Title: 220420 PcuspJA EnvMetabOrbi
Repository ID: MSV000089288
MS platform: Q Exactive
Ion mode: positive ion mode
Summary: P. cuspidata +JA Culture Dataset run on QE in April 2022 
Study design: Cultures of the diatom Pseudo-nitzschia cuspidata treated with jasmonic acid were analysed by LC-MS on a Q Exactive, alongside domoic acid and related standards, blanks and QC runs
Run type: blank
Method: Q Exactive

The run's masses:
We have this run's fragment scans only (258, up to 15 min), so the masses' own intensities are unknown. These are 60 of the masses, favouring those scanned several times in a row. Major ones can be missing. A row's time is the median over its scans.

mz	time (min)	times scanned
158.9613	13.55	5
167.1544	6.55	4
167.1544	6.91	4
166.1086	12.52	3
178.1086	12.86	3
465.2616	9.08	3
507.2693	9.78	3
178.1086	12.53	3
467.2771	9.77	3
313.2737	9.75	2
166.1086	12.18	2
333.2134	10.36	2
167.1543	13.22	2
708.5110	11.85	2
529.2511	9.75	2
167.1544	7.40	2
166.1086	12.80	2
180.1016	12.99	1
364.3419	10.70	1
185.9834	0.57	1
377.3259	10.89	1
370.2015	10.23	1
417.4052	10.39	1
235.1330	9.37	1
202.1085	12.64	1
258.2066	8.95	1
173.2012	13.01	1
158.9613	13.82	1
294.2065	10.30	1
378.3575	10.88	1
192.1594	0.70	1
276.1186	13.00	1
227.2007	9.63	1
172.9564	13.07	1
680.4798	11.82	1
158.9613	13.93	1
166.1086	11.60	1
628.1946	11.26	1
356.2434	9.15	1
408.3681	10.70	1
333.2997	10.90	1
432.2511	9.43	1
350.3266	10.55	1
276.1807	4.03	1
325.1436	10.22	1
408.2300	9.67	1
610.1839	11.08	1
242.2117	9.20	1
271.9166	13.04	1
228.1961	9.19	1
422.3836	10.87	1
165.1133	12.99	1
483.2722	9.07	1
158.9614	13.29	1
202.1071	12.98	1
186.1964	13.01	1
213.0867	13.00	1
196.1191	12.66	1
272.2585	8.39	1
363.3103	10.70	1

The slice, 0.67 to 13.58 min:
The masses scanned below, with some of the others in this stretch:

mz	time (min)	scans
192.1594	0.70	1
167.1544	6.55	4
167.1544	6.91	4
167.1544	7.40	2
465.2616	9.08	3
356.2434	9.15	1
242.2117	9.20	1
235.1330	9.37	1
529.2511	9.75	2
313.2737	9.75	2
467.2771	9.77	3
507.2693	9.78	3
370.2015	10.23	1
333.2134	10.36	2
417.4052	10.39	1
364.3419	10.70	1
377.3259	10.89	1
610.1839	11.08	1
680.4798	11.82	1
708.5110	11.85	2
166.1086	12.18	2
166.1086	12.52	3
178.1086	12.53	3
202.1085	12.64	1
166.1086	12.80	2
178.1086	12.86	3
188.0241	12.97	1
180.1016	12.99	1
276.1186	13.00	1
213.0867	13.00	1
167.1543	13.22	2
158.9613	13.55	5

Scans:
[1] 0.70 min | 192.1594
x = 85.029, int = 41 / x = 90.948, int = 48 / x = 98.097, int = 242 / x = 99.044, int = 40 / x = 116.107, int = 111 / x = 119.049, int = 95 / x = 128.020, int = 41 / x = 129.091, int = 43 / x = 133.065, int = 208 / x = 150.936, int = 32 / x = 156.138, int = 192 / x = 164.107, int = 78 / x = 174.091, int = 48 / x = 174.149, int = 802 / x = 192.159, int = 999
[M+H]+ of C9H21NO3, probably Triisopropanolamine, CC(O)CN(CC(C)O)CC(C)O. Class: Organonitrogen compounds.
Chance of each structure for C9H21NO3 [M+H]+: Triisopropanolamine, CC(O)CN(CC(C)O)CC(C)O: 0.87 | something else: 0.13
Peaks: 192.159 C9H22NO3+ precursor | 174.149 C9H20NO2+ (H2O lost) | 156.138 C9H18NO+ (2 H2O lost) | 129.091 C7H13O2+ | 116.107 C6H14NO+ (C3H8O2 lost) | 99.044 C5H7O2+ | 98.097 C6H12N+ | 85.029 C4H5O2+

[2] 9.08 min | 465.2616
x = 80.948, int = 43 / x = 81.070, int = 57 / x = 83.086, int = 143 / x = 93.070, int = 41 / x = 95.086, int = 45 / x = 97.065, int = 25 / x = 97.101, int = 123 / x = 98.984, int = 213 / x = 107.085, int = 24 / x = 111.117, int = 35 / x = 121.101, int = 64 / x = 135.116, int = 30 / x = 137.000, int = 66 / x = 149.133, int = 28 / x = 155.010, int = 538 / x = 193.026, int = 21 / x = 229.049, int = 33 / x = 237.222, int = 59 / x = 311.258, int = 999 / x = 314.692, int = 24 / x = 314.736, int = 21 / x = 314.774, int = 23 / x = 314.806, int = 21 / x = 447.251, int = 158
A weak lead: LPG 16:1, C22H43O9P, [M+H-H2O]+.
Peaks: 447.251 C22H40O7P+ (H2O lost) | 311.258 C19H35O3+ | 237.222 C16H29O+ | 155.010 C3H8O5P+ | 137.000 C3H6O4P+ | 121.101 C9H13+ | 98.984 H4O4P+ | 97.101 C7H13+ | 95.086 C7H11+ | 93.070 C7H9+ | 83.086 C6H11+ | 81.070 C6H9+

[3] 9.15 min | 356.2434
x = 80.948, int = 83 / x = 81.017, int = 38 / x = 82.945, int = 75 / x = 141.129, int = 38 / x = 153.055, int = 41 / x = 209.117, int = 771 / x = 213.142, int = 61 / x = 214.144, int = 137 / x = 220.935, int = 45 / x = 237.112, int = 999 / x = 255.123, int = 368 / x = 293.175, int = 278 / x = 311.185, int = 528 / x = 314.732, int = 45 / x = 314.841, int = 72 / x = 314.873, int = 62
Likely formula C19H30O5 ([M+NH4]+, ion C19H34NO5+).
Peaks: 311.185 C17H27O5+ (C2H7N lost) | 293.175 C17H25O4+ | 255.123 C13H19O5+ | 214.144 C11H20NO3+ | 209.117 C12H17O3+ | 153.055 C8H9O3+

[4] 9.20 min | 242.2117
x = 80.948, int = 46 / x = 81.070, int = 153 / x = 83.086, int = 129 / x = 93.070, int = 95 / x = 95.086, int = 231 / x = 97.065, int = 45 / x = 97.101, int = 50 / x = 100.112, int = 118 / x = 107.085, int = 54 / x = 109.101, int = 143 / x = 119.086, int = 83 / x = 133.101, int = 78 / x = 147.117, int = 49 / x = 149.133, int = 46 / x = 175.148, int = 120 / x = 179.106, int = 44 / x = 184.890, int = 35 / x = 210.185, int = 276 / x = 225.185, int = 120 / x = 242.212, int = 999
[M+H]+ of C14H27NO2; a weak lead is methyl (Z)-13-aminotridec-8-enoate, COC(=O)CCCCCCC=CCCCCN or something close to it.
Peaks: 242.212 C14H28NO2+ precursor | 225.185 C14H25O2+ (NH3 lost) | 210.185 C13H24NO+ (CH4O lost) | 175.148 C13H19+ | 149.133 C11H17+ | 147.117 C11H15+ | 133.101 C10H13+ | 119.086 C9H11+ | 109.101 C8H13+ | 107.085 C8H11+ | 100.112 C6H14N+ | 97.101 C7H13+ | 97.065 C6H9O+ | 95.086 C7H11+ | 93.070 C7H9+ | 83.086 C6H11+ | 81.070 C6H9+

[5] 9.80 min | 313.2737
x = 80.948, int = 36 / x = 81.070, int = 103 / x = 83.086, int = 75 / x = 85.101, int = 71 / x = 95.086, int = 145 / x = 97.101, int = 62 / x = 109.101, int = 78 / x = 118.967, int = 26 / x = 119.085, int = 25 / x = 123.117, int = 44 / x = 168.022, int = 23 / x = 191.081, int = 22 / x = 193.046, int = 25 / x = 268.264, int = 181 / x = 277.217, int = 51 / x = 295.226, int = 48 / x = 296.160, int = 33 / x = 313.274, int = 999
Composition C19H37O3+; not identified further.
Peaks: 313.274 C19H37O3+ precursor | 123.117 C9H15+ | 119.085 C9H11+ | 109.101 C8H13+ | 97.101 C7H13+ | 95.086 C7H11+ | 85.101 C6H13+ | 83.086 C6H11+ | 81.070 C6H9+

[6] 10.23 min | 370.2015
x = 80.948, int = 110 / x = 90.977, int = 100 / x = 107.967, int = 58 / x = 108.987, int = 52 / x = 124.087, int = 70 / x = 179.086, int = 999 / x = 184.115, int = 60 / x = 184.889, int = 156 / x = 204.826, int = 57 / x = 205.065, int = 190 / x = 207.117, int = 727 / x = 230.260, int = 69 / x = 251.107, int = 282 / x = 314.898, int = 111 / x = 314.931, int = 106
Ion formula probably C22H28NO4+. Another ion of the same compound would help confirm this.
Peaks: 251.107 C17H15O2+ | 207.117 C16H15+ | 179.086 C14H11+

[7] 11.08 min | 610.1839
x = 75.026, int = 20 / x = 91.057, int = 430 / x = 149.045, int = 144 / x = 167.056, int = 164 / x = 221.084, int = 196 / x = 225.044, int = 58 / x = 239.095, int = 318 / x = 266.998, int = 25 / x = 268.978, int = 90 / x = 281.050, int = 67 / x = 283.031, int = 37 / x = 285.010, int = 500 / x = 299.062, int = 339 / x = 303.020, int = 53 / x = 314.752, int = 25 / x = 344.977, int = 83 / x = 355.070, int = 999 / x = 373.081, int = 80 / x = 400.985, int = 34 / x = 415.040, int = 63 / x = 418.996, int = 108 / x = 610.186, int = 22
Likely siloxane background ion.

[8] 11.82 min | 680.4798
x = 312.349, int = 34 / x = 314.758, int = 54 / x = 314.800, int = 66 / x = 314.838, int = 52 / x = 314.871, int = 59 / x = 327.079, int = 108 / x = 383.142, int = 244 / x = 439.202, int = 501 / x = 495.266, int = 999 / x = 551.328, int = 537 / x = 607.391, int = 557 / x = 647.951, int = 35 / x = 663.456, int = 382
[M+NH4]+ of C42H63O4P, probably Tris(2,4-di-tert-butylphenyl)phosphate, CC(C)(C)c1ccc(OP(=O)(Oc2ccc(C(C)(C)C)cc2C(C)(C)C)Oc2ccc(C(C)(C)C)cc2C(C)(C)C)c(C(C)(C)C)c1. Class: Organic phosphoric acids and derivatives.
Chance of each structure for C42H63O4P [M+NH4]+: Tris(2,4-di-tert-butylphenyl)phosphate, CC(C)(C)c1ccc(OP(=O)(Oc2ccc(C(C)(C)C)cc2C(C)(C)C)Oc2ccc(C(C)(C)C)cc2C(C)(C)C)c(C(C)(C)C)c1: 0.83 | something else: 0.17
Peaks: 663.456 C42H64O4P+ (NH3 lost) | 607.391 C38H56O4P+ (C4H11N lost) | 551.328 C34H48O4P+ | 495.266 C30H40O4P+ | 383.142 C22H24O4P+ | 327.079 C18H16O4P+

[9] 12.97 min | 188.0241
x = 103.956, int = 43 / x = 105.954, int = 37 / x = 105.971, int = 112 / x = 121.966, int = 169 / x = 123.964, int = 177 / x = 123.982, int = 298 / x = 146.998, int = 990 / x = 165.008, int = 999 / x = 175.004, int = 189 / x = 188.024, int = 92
Probably not a sample metabolite as such: iron adduct ion, FeC5H12N2O2+.

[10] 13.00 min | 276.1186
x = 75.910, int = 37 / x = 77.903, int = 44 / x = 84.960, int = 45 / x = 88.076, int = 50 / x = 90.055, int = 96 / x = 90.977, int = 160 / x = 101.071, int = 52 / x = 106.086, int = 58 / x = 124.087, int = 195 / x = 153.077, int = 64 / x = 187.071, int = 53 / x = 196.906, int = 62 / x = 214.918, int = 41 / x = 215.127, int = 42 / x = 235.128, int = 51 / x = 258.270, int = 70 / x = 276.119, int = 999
Fragments with one fitting formula: 153.077 C6H9N4O+, 124.087 C6H10N3+, 106.086 C4H12NO2+, 101.071 C4H9N2O+, 90.055 C3H8NO2+, 88.076 C4H10NO+.

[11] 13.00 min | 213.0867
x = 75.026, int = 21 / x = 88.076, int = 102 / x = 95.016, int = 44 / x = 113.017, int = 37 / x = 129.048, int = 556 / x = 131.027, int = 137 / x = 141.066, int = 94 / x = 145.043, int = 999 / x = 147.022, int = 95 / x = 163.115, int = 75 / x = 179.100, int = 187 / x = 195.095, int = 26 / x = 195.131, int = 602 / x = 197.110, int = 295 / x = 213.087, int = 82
Neutral losses: H2S to 179.100. Fragments with one fitting formula: 141.066 C6H9N2O2+, 88.076 C4H10NO+.

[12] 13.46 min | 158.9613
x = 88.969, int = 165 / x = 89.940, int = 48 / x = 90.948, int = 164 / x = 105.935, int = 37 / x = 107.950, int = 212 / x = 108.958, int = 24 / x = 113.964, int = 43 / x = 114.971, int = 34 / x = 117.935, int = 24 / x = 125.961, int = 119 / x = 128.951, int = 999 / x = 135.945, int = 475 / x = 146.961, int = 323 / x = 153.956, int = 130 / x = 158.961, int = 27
Likely salt cluster ion.

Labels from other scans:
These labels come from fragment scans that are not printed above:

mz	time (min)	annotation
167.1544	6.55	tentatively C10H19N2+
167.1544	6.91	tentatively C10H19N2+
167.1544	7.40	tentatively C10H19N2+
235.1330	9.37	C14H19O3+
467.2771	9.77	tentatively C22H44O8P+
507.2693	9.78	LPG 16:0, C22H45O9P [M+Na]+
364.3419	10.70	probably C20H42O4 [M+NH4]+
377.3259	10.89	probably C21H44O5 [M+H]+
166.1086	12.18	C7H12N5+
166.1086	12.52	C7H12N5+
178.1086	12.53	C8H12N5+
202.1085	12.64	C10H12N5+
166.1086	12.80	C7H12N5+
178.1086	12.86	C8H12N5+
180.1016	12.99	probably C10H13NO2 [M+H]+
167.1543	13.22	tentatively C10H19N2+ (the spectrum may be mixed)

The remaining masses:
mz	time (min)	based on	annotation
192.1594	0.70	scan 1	likely Triisopropanolamine, C9H21NO3 [M+H]+, usually a lab contaminant
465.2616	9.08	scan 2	tentatively LPG 16:1, C22H43O9P [M+H-H2O]+
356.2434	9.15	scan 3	probably C19H30O5 [M+NH4]+
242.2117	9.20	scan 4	tentatively methyl (Z)-13-aminotridec-8-enoate or an isomer, C14H27NO2 [M+H]+
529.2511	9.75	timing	probably [M+2Na-H]+ of the molecule that gives 507.2693 (LPG 16:0)
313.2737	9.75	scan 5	C19H37O3+
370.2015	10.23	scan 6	tentatively C22H28NO4+
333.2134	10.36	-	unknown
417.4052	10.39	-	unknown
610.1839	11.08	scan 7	probably a siloxane background ion
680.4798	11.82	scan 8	likely Tris(2,4-di-tert-butylphenyl)phosphate, C42H63O4P [M+NH4]+, usually a lab contaminant
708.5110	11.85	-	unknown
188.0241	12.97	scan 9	probably an iron adduct ion
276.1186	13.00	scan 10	unknown
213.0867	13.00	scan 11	unknown
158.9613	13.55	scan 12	probably a salt cluster ion

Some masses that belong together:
- At 9.78 min, 2 masses probably come from one molecule, LPG 16:0 (C22H45O9P): 507.2693 [M+Na]+ and 529.2511 [M+2Na-H]+.